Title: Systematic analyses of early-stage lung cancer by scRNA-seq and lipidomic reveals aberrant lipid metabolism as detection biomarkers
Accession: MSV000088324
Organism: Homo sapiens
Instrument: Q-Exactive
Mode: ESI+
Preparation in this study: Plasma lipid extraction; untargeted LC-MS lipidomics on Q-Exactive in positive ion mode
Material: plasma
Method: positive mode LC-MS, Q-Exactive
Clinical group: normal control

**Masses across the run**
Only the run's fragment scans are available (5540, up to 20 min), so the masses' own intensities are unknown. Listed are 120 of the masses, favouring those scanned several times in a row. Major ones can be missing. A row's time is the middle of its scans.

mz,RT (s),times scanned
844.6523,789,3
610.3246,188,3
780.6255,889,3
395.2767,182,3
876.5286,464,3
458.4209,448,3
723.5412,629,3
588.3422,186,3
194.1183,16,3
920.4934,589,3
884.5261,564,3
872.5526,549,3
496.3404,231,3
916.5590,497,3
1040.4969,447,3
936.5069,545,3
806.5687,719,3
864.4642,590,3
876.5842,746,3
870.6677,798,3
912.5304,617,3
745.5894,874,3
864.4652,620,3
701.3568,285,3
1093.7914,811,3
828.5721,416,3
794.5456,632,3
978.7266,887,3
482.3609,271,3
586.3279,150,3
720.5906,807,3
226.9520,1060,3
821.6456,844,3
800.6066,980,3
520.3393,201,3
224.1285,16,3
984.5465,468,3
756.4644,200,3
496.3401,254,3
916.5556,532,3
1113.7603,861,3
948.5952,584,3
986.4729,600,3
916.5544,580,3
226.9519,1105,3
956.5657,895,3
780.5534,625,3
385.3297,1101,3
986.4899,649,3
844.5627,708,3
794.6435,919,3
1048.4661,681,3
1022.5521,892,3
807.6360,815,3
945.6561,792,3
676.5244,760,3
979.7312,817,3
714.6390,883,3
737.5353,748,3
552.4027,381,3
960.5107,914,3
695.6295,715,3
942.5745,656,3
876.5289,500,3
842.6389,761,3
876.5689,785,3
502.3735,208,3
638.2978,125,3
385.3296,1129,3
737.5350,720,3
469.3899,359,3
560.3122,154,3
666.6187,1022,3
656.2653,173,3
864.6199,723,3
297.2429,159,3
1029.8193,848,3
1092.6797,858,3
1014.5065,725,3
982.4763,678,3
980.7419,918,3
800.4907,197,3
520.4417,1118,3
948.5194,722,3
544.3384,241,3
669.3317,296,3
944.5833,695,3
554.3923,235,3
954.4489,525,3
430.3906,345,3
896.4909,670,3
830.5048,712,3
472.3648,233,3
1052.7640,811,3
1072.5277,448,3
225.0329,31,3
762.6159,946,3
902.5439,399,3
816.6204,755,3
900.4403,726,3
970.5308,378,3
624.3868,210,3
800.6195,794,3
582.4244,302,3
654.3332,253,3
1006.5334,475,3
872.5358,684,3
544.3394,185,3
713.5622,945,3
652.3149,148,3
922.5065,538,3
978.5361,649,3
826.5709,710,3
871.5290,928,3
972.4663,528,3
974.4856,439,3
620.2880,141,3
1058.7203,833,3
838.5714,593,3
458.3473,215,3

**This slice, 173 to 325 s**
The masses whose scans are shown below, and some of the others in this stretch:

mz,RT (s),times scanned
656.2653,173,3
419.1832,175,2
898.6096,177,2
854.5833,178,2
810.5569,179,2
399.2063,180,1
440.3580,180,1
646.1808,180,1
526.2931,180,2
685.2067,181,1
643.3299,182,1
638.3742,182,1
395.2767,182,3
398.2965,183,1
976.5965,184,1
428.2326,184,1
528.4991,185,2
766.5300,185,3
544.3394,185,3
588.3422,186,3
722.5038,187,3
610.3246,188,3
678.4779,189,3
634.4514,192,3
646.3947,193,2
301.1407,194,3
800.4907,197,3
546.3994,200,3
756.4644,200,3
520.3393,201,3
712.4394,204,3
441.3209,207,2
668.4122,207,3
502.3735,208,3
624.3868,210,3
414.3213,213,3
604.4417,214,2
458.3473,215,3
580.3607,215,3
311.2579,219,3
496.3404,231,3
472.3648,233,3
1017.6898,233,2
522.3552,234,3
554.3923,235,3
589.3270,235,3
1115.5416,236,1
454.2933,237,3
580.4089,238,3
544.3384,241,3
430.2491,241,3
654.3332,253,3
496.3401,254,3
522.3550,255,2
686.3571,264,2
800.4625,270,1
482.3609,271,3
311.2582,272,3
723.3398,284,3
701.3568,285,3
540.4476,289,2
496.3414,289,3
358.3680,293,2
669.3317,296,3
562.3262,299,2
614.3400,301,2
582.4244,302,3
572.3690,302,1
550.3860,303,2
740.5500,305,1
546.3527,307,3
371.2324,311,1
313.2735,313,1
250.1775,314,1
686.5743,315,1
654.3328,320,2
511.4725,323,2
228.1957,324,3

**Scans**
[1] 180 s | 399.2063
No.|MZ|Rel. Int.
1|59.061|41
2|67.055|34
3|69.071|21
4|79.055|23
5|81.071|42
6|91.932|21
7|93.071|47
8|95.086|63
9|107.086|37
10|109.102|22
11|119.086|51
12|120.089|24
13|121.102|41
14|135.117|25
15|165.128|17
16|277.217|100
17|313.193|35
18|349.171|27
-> Small ions: 121.102 C9H13+, 119.086 C9H11+, 109.102 C8H13+, 107.086 C8H11+, 95.086 C7H11+, 93.071 C7H9+, 81.071 C6H9+, 79.055 C6H7+, 69.071 C5H9+, 67.055 C5H7+, 59.061 C2H7N2+.

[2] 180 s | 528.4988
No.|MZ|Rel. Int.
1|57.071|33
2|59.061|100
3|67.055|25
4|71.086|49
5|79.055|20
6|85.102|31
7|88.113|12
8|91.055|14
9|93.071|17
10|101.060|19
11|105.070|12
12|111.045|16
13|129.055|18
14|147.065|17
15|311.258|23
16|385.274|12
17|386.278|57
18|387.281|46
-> Likely formula C32H62O4 ([M+NH4]+, ion C32H66NO4+). Estimated probability 0.96. Class: Fatty Acyls.
Peaks:
  m/z 147.065 C6H11O4+
  m/z 129.055 C6H9O3+
  m/z 111.045 C6H7O2+
  m/z 105.070 C8H9+
  m/z 101.060 C5H9O2+
  m/z 93.071 C7H9+
  m/z 91.055 C7H7+
  m/z 85.102 C6H13+
  m/z 79.055 C6H7+
  m/z 71.086 C5H11+
  m/z 67.055 C5H7+
  m/z 57.071 C4H9+
Ranked candidates for C32H62O4 [M+NH4]+:
  bis(11-methyldodecyl) hexanedioate, CC(C)CCCCCCCCCCOC(=O)CCCCC(=O)OCCCCCCCCCCC(C)C (14%)
  ditridecyl hexanedioate, CCCCCCCCCCCCCOC(=O)CCCCC(=O)OCCCCCCCCCCCCC (11%)
  something else (75%)

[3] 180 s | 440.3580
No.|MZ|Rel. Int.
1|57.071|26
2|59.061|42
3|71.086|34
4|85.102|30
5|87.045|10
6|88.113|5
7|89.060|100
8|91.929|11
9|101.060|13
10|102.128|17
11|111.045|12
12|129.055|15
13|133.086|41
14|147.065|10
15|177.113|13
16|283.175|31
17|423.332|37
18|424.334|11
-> [M+NH4]+ of C22H46O7; a weak lead is CCCCCCCCCCOCCOCCOCCOCCOCCOCCO or something close to it. Estimated probability 0.52.
Peaks:
  m/z 423.332 C22H47O7+
  m/z 283.175 C12H27O7+
  m/z 177.113 C8H17O4+
  m/z 147.065 C6H11O4+
  m/z 133.086 C6H13O3+
  m/z 129.055 C6H9O3+
  m/z 111.045 C6H7O2+
  m/z 101.060 C5H9O2+
  m/z 89.060 C4H9O2+
  m/z 87.045 C4H7O2+
  m/z 85.102 C6H13+
  m/z 71.086 C5H11+
  m/z 57.071 C4H9+

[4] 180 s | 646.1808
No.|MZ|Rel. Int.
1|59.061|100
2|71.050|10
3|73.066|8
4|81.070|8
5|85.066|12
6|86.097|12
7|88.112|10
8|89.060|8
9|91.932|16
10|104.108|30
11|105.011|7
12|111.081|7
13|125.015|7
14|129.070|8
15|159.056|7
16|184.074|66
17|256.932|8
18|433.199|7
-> Small ions: 129.070 C10H9+, 104.108 C5H14NO+, 89.060 C4H9O2+, 88.112 C5H14N+, 86.097 C5H12N+, 81.070 C6H9+, 71.050 C4H7O+, 59.061 C2H7N2+.

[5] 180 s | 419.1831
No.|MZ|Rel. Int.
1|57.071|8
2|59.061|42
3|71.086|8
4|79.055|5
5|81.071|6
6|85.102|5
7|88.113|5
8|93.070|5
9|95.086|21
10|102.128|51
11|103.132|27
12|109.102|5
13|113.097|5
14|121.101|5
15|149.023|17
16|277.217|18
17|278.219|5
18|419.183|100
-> Best ion formula, uncertain: C24H28NaO5+. Another ion of the same compound would help confirm this. Some main peaks are unassigned, so the spectrum may be mixed.

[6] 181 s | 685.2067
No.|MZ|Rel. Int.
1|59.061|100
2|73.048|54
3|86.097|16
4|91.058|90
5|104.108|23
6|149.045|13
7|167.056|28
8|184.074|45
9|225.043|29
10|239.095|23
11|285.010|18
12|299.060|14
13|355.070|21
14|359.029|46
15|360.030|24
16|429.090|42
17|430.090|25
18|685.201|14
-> Likely siloxane background ion. Estimated probability 0.95.

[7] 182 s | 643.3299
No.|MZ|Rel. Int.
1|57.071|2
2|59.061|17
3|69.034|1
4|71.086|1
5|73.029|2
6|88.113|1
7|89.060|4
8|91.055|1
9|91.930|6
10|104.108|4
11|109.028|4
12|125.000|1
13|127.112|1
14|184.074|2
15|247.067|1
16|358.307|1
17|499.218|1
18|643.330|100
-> Ion formula C30H52NaO13+; adduct and structure open. Another ion of the same compound would help confirm this.

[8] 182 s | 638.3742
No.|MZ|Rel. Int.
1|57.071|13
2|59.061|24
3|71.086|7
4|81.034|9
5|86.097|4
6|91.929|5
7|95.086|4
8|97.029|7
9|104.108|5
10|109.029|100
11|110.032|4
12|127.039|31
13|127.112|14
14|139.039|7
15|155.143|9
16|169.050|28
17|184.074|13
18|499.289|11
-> Likely formula C30H52O13 ([M+NH4]+, ion C30H56NO13+). Estimated probability 0.99.
Peaks:
  m/z 169.050 C8H9O4+
  m/z 155.143 C10H19O+
  m/z 139.039 C7H7O3+
  m/z 127.112 C8H15O+
  m/z 127.039 C6H7O3+
  m/z 109.029 C6H5O2+
  m/z 97.029 C5H5O2+
  m/z 81.034 C5H5O+
  m/z 71.086 C5H11+
  m/z 57.071 C4H9+
Ranked candidates for C30H52O13 [M+NH4]+:
  CCCCCCCC(=O)OC1C(OCC(O)C(O)CO)OC(COC(C)=O)C(OC(C)=O)C1OC(=O)CCCCCCC (24%)
  CCCCCCCCCCCC(=O)OC1C(OC(C)=O)C(COC(C)=O)OC(OCC(O)C(O)CO)C1OC(=O)CCC (8%)
  CCCCCCCCCC(=O)OC1C(OCC(O)C(O)CO)OC(COC(C)=O)C(OC(C)=O)C1OC(=O)CCCCC (in silico) (4%)
  CCCCCCCCCCCCCC(=O)OC1C(OC(C)=O)C(COC(C)=O)OC(OCC(O)C(O)CO)C1OC(C)=O (3%)
  CCCCCCCCCC(=O)OC1C(OC(C)=O)C(COC(C)=O)OC(OCC(O)C(O)CO)C1OC(=O)CCCCC (in silico) (3%)
  something else (58%)

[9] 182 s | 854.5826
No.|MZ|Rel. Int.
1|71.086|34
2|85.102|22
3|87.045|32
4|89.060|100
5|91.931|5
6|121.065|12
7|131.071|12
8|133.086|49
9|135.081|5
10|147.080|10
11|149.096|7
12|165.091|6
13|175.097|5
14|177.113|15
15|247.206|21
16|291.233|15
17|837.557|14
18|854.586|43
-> [M+NH4]+ of C43H80O15; a weak lead is CCCCCCCCCc1ccc(OCCOCCOCCOCCOCCOCCOCCOCCOCCOCCOCCOCCOCCOCCO)cc1 or something close to it. Estimated probability 0.52. Class: Phenol ethers.
Peaks:
  m/z 854.586 C43H84NO15+ precursor
  m/z 837.557 C43H81O15+
  m/z 291.233 C19H31O2+
  m/z 247.206 C17H27O+
  m/z 177.113 C8H17O4+
  m/z 175.097 C8H15O4+
  m/z 165.091 C10H13O2+
  m/z 149.096 C10H13O+
  m/z 147.080 C10H11O+
  m/z 135.081 C9H11O+
  m/z 133.086 C6H13O3+
  m/z 131.071 C6H11O3+
  m/z 121.065 C8H9O+
  m/z 89.060 C4H9O2+
  m/z 87.045 C4H7O2+
  m/z 85.102 C6H13+
  m/z 71.086 C5H11+
Ranked candidates for C43H80O15 [M+NH4]+:
  CCCCCCCCCc1ccc(OCCOCCOCCOCCOCCOCCOCCOCCOCCOCCOCCOCCOCCOCCO)cc1 (33%)
  CCC(C)CCC(CC)c1ccc(OCCOCCOCCOCCOCCOCCOCCOCCOCCOCCOCCOCCOCCOCCO)cc1 (6%)
  CCCCCCC(C)(C)c1ccc(OCCOCCOCCOCCOCCOCCOCCOCCOCCOCCOCCOCCOCCOCCO)cc1 (4%)
  something else (57%)

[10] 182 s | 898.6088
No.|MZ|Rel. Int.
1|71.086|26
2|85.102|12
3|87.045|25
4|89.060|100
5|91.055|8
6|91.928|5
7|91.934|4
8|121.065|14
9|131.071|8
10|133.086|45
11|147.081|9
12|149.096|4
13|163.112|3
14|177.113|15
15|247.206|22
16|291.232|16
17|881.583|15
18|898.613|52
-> [M+NH4]+ of C45H84O16; a weak lead is CCCCCCCCCc1ccc(OCCOCCOCCOCCOCCOCCOCCOCCOCCOCCOCCOCCOCCOCCOCCO)cc1 or something close to it. Estimated probability 0.52.
Peaks:
  m/z 898.613 C45H88NO16+ precursor
  m/z 881.583 C45H85O16+
  m/z 291.232 C19H31O2+
  m/z 247.206 C17H27O+
  m/z 177.113 C8H17O4+
  m/z 147.081 C10H11O+
  m/z 133.086 C6H13O3+
  m/z 131.071 C6H11O3+
  m/z 121.065 C8H9O+
  m/z 91.055 C7H7+
  m/z 89.060 C4H9O2+
  m/z 87.045 C4H7O2+
  m/z 85.102 C6H13+
  m/z 71.086 C5H11+
Ranked candidates for C45H84O16 [M+NH4]+:
  CCCCCCCCCc1ccc(OCCOCCOCCOCCOCCOCCOCCOCCOCCOCCOCCOCCOCCOCCOCCO)cc1 (39%)
  CCC(C)CCC(CC)c1ccc(OCCOCCOCCOCCOCCOCCOCCOCCOCCOCCOCCOCCOCCOCCOCCO)cc1 (4%)
  something else (57%)

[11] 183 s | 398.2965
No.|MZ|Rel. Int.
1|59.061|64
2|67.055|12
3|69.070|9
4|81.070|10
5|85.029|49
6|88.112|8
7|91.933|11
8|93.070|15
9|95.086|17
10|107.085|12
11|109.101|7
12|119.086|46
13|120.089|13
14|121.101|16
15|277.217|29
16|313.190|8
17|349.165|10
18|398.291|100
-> Small ions: 121.101 C9H13+, 119.086 C9H11+, 95.086 C7H11+, 93.070 C7H9+, 88.112 C5H14N+, 85.029 C4H5O2+, 81.070 C6H9+, 69.070 C5H9+, 67.055 C5H7+, 59.061 C2H7N2+.

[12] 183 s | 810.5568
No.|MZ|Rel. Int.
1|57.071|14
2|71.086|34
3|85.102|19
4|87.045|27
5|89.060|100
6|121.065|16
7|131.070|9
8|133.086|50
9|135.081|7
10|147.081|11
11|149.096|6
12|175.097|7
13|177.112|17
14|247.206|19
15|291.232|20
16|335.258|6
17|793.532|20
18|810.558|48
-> [M+NH4]+ of C41H76O14; a weak lead is CCCCCCCCCc1ccc(OCCOCCOCCOCCOCCOCCOCCOCCOCCOCCOCCOCCOCCO)cc1 or something close to it. Estimated probability 0.52.
Peaks:
  m/z 810.558 C41H80NO14+ precursor
  m/z 793.532 C41H77O14+
  m/z 335.258 C21H35O3+
  m/z 291.232 C19H31O2+
  m/z 247.206 C17H27O+
  m/z 177.112 C8H17O4+
  m/z 175.097 C8H15O4+
  m/z 149.096 C10H13O+
  m/z 147.081 C10H11O+
  m/z 135.081 C9H11O+
  m/z 133.086 C6H13O3+
  m/z 131.070 C6H11O3+
  m/z 121.065 C8H9O+
  m/z 89.060 C4H9O2+
  m/z 87.045 C4H7O2+
  m/z 85.102 C6H13+
  m/z 71.086 C5H11+
  m/z 57.071 C4H9+
Ranked candidates for C41H76O14 [M+NH4]+:
  CCCCCCCCCc1ccc(OCCOCCOCCOCCOCCOCCOCCOCCOCCOCCOCCOCCOCCO)cc1 (23%)
  CCCCCCC(C)(C)c1ccc(OCCOCCOCCOCCOCCOCCOCCOCCOCCOCCOCCOCCOCCO)cc1 (5%)
  CCC(C)CCC(CC)c1ccc(OCCOCCOCCOCCOCCOCCOCCOCCOCCOCCOCCOCCOCCO)cc1 (5%)
  CCCCCC(C)(CC)c1ccc(OCCOCCOCCOCCOCCOCCOCCOCCOCCOCCOCCOCCOCCO)cc1 (3%)
  something else (64%)

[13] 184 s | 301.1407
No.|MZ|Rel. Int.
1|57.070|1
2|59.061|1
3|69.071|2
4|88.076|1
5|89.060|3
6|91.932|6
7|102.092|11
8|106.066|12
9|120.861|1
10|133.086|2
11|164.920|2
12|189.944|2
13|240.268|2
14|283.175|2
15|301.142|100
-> Small ions: 106.066 C7H8N+, 89.060 C4H9O2+, 88.076 C4H10NO+, 69.071 C5H9+, 59.061 C2H7N2+, 57.070 C4H9+.

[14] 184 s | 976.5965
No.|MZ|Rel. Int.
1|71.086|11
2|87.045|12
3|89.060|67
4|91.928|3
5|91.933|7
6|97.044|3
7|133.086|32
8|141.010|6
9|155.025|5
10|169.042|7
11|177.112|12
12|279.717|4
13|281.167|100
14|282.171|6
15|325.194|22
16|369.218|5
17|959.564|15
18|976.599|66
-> Small ions: 89.060 C4H9O2+, 87.045 C4H7O2+, 71.086 C5H11+.

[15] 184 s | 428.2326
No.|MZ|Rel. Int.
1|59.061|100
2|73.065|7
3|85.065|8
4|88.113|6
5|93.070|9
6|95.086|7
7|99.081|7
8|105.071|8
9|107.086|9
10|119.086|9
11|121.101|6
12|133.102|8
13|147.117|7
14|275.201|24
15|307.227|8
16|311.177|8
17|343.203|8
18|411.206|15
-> Neutral losses: NH3 to 411.206. Ranked ion formulas (unconfirmed): C27H30N3O2+, score 0.80. Under C27H30N3O2+: assigned product ions: 411.206 C27H27N2O2+, 311.177 C19H23N2O2+, 147.117 C11H15+, 133.102 C10H13+, 121.101 C9H13+, 119.086 C9H11+, 107.086 C8H11+, 105.071 C8H9+, 99.081 C6H11O+, 95.086 C7H11+, 93.070 C7H9+, 88.113 C5H14N+, 85.065 C5H9O+, 73.065 C4H9O+, 59.061 C2H7N2+.

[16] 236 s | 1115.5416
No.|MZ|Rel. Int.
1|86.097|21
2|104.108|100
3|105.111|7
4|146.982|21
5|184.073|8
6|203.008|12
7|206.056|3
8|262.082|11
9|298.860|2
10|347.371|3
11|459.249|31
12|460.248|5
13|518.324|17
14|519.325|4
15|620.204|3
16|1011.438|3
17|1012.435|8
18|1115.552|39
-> Small ions: 104.108 C5H14NO+, 86.097 C5H12N+.

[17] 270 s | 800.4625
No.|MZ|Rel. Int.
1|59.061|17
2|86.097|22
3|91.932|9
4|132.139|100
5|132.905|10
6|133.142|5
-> Small ions: 132.139 C7H18NO+, 86.097 C5H12N+, 59.061 C2H7N2+.

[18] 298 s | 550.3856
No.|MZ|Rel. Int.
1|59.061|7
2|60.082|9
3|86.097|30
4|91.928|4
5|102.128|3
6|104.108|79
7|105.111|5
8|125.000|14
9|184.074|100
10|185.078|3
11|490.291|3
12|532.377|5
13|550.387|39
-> Lipid: LPC 20:1 (C28H56NO7P, [M+H]+).
Peaks:
  m/z 550.387 C28H57NO7P+ precursor
  m/z 532.377 C28H55NO6P+
  m/z 125.000 C2H6O4P+
  m/z 104.108 C5H14NO+
  m/z 86.097 C5H12N+
  m/z 60.082 C3H10N+

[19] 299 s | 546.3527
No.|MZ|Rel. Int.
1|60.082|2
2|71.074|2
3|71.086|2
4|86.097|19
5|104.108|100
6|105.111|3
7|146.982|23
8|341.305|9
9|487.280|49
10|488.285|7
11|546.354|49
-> Ion formula C26H54NNaO7P+; adduct and structure open. Estimated probability 1.00. Class: Glycerophospholipids.
Peaks:
  m/z 546.354 C26H54NNaO7P+ precursor
  m/z 487.280 C23H45NaO7P+
  m/z 341.305 C21H41O3+
  m/z 146.982 C2H5NaO4P+
  m/z 104.108 C5H14NO+
  m/z 86.097 C5H12N+

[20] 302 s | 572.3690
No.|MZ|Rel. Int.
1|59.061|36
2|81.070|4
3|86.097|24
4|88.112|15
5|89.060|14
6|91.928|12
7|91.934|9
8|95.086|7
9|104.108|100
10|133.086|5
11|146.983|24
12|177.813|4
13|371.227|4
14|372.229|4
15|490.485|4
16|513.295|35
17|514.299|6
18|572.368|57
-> Appears at about the same time as scan 18, and together they fit one molecule, C28H56NO7P, as [M+H]+ there and [M+Na]+ here. That would make the ion C28H56NNaO7P+.
Peaks:
  m/z 572.368 C28H56NNaO7P+ precursor
  m/z 513.295 C25H47NaO7P+
  m/z 146.983 C2H5NaO4P+
  m/z 104.108 C5H14NO+
  m/z 95.086 C7H11+
  m/z 88.112 C5H14N+
  m/z 86.097 C5H12N+

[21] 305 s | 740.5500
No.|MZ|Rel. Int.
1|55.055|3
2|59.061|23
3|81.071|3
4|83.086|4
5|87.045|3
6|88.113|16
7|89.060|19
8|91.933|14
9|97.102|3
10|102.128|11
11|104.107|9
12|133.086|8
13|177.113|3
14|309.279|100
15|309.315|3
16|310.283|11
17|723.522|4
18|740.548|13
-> Likely formula C38H74O12 ([M+NH4]+, ion C38H78NO12+). Estimated probability 0.96. Class: Fatty Acyls.
Peaks:
  m/z 740.548 C38H78NO12+ precursor
  m/z 309.279 C20H37O2+
  m/z 133.086 C6H13O3+
  m/z 89.060 C4H9O2+
  m/z 83.086 C6H11+
Ranked candidates for C38H74O12 [M+NH4]+:
  CCCCCCCCC=CCCCCCCCC(=O)OCCOCCOCCOCCOCCOCCOCCOCCOCCOCCO (in silico) (20%)
  something else (80%)

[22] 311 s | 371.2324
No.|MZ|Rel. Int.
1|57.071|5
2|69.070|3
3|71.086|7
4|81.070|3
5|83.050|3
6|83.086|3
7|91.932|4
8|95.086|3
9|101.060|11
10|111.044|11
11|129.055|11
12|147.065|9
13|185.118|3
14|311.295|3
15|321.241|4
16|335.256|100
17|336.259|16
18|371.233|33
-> Likely formula C19H37ClO3 ([M+Na]+, ion C19H37ClNaO3+). Estimated probability 0.92.
Peaks:
  m/z 371.233 C19H37ClNaO3+ precursor
  m/z 335.256 C19H36NaO3+
  m/z 101.060 C5H9O2+
  m/z 71.086 C5H11+
  m/z 57.071 C4H9+
Ranked candidates for C19H37ClO3 [M+Na]+:
  methyl 9-chloro-10-hydroxyoctadecanoate, CCCCCCCCC(O)C(Cl)CCCCCCCC(=O)OC (11%)
  methyl 10-chloro-9-hydroxyoctadecanoate, CCCCCCCCC(Cl)C(O)CCCCCCCC(=O)OC (9%)
  (3-chloro-2-hydroxypropyl) hexadecanoate, CCCCCCCCCCCCCCCC(=O)OCC(O)CCl (8%)
  methyl 11-chloro-12-hydroxyoctadecanoate, CCCCCCC(O)C(Cl)CCCCCCCCCC(=O)OC (6%)
  methyl 12-chloro-11-hydroxyoctadecanoate, CCCCCCC(Cl)C(O)CCCCCCCCCC(=O)OC (5%)
  something else (61%)

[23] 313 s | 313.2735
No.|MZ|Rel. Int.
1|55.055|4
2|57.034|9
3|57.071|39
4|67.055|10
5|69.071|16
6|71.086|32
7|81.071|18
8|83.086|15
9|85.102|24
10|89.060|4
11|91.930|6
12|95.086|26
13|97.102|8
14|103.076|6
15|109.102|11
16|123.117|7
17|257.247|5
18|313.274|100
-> Ion formula C19H37O3+; adduct and structure open. Estimated probability 1.00. Class: Glycerolipids.
Peaks:
  m/z 313.274 C19H37O3+ precursor
  m/z 257.247 C16H33O2+
  m/z 123.117 C9H15+
  m/z 109.102 C8H13+
  m/z 103.076 C5H11O2+
  m/z 97.102 C7H13+
  m/z 95.086 C7H11+
  m/z 85.102 C6H13+
  m/z 83.086 C6H11+
  m/z 81.071 C6H9+
  m/z 71.086 C5H11+
  m/z 69.071 C5H9+
  m/z 67.055 C5H7+
  m/z 57.071 C4H9+
  m/z 57.034 C3H5O+
  m/z 55.055 C4H7+

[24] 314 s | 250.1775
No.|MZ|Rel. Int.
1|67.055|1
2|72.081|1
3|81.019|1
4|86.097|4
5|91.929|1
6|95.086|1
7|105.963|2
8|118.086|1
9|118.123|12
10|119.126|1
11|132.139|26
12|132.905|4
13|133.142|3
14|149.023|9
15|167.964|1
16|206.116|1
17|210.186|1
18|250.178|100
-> Ion formula C13H25NNaO2+; adduct and structure open. Another ion of the same compound would help confirm this. Estimated probability 0.95.
Peaks:
  m/z 250.178 C13H25NNaO2+ precursor
  m/z 206.116 C10H17NNaO2+
  m/z 132.139 C7H18NO+
  m/z 118.123 C6H16NO+
  m/z 86.097 C5H12N+

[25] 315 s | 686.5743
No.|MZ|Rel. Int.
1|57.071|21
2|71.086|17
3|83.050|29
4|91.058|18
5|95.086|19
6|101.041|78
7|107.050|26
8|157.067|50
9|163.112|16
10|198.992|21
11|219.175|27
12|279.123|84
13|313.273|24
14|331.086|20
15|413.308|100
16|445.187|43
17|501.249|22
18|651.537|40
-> diacylglycerol; DG 16:0_24:6; C43H72O5; [M+NH4]+.
Peaks:
  m/z 651.537 C43H71O4+
  m/z 413.308 C27H41O3+
  m/z 313.273 C19H37O3+
  m/z 279.123 C15H19O5+
  m/z 219.175 C15H23O+
  m/z 163.112 C11H15O+
  m/z 157.067 C11H9O+
  m/z 107.050 C7H7O+
  m/z 95.086 C7H11+
  m/z 83.050 C5H7O+
  m/z 71.086 C5H11+
  m/z 57.071 C4H9+

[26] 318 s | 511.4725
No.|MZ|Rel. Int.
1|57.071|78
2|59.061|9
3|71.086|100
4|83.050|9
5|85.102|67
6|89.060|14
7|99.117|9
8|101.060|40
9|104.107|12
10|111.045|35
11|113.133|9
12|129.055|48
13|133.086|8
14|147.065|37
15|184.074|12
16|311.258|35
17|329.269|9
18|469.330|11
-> Ion formula C32H63O4+; adduct and structure open. Estimated probability 0.99. Class: Fatty Acyls.
Peaks:
  m/z 329.269 C19H37O4+
  m/z 311.258 C19H35O3+
  m/z 147.065 C6H11O4+
  m/z 129.055 C6H9O3+
  m/z 113.133 C8H17+
  m/z 111.045 C6H7O2+
  m/z 101.060 C5H9O2+
  m/z 99.117 C7H15+
  m/z 85.102 C6H13+
  m/z 83.050 C5H7O+
  m/z 71.086 C5H11+
  m/z 57.071 C4H9+

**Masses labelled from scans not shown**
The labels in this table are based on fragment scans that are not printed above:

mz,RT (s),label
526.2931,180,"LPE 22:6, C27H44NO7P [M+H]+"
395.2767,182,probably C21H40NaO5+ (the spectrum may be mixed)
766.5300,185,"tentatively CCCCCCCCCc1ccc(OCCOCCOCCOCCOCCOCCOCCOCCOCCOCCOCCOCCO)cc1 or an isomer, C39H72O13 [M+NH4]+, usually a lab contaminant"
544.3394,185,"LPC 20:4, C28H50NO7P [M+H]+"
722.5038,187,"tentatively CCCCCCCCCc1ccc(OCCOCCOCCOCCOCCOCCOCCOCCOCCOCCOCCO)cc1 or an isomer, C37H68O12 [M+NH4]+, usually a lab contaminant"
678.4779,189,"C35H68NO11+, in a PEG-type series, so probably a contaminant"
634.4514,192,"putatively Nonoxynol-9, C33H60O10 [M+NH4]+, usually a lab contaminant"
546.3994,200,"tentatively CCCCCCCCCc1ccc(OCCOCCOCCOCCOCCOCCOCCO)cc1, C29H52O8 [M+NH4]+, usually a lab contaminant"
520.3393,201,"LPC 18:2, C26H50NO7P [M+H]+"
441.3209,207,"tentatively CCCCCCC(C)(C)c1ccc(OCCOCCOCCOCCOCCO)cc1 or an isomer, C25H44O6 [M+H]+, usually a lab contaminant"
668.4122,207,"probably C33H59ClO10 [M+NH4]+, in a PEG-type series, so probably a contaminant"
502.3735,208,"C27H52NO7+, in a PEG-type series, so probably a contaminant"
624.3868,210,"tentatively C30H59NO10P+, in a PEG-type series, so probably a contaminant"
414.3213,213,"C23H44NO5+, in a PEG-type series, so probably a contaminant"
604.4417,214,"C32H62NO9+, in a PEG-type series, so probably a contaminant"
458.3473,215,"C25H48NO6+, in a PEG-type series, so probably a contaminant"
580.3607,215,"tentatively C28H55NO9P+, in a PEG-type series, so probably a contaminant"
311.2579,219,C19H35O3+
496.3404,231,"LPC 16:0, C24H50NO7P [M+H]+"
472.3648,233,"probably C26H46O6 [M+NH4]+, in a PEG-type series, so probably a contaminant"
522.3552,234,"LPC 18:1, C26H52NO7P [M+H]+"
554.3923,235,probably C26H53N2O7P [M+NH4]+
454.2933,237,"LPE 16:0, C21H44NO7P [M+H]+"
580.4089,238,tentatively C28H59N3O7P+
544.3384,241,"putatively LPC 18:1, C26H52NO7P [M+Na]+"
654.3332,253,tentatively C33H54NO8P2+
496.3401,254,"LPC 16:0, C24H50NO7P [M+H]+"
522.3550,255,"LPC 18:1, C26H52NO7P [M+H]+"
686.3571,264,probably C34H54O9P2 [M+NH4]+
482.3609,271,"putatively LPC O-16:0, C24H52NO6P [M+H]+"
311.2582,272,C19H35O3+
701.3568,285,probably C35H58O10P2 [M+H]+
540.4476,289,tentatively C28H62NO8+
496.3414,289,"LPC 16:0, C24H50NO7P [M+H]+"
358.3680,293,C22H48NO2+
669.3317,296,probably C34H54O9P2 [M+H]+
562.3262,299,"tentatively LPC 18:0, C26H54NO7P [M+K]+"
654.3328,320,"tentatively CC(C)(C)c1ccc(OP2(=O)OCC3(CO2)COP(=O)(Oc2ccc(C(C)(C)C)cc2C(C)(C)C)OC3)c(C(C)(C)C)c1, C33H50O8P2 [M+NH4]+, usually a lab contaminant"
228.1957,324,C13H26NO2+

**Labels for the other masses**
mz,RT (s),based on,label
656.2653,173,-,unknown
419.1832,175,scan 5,tentatively C24H28NaO5+ (the spectrum may be mixed)
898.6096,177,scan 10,"tentatively CCCCCCCCCc1ccc(OCCOCCOCCOCCOCCOCCOCCOCCOCCOCCOCCOCCOCCOCCOCCO)cc1 or an isomer, C45H84O16 [M+NH4]+, usually a lab contaminant"
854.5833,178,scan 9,"tentatively CCCCCCCCCc1ccc(OCCOCCOCCOCCOCCOCCOCCOCCOCCOCCOCCOCCOCCOCCO)cc1 or an isomer, C43H80O15 [M+NH4]+, usually a lab contaminant"
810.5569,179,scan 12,"tentatively CCCCCCCCCc1ccc(OCCOCCOCCOCCOCCOCCOCCOCCOCCOCCOCCOCCOCCO)cc1 or an isomer, C41H76O14 [M+NH4]+, usually a lab contaminant"
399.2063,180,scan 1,unknown
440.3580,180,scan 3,"tentatively CCCCCCCCCCOCCOCCOCCOCCOCCOCCO or an isomer, C22H46O7 [M+NH4]+, usually a lab contaminant"
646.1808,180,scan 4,unknown
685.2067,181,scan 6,probably a siloxane background ion
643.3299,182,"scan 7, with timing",probably [M+Na]+ of the molecule that gives 638.3742 (C30H52O13)
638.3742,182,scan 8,probably C30H52O13 [M+NH4]+
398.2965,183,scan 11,unknown
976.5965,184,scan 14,unknown
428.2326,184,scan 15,unknown
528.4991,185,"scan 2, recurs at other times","probably C32H62O4 [M+NH4]+ (perhaps background, or a peak's tail)"
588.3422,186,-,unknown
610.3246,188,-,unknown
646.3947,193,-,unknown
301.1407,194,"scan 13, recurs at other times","unknown (perhaps background, or a peak's tail)"
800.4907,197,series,"likely a PEG-type polymer or detergent, in a series with steps of C2H4O"
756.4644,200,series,"likely a PEG-type polymer or detergent, in a series with steps of C2H4O"
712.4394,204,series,"likely a PEG-type polymer or detergent, in a series with steps of C2H4O"
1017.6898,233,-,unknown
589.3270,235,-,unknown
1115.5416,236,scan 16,unknown
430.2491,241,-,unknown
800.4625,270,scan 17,unknown
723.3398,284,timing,probably [M+Na]+ of the molecule that gives 701.3568 (C35H58O10P2)
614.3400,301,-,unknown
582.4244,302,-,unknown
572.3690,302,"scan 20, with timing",probably [M+Na]+ of the molecule that gives 550.3860 (LPC 20:1)
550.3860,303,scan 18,"LPC 20:1, C28H56NO7P [M+H]+"
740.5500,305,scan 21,probably C38H74O12 [M+NH4]+
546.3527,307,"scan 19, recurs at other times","C26H54NNaO7P+ (perhaps background, or a peak's tail)"
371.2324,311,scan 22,probably C19H37ClO3 [M+Na]+
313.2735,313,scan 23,C19H37O3+
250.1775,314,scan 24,probably C13H25NNaO2+
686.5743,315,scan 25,"DG 16:0_24:6, C43H72O5 [M+NH4]+"
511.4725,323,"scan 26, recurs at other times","C32H63O4+ (perhaps background, or a peak's tail)"

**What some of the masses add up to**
- At 182 s, 2 masses probably come from one molecule, C30H52O13: 638.3742 [M+NH4]+ and 643.3299 [M+Na]+.
- At 285 s, 2 masses probably come from one molecule, C35H58O10P2: 701.3568 [M+H]+ and 723.3398 [M+Na]+.
- At 303 s, 2 masses probably come from one molecule, LPC 20:1 (C28H56NO7P): 550.3860 [M+H]+ and 572.3690 [M+Na]+.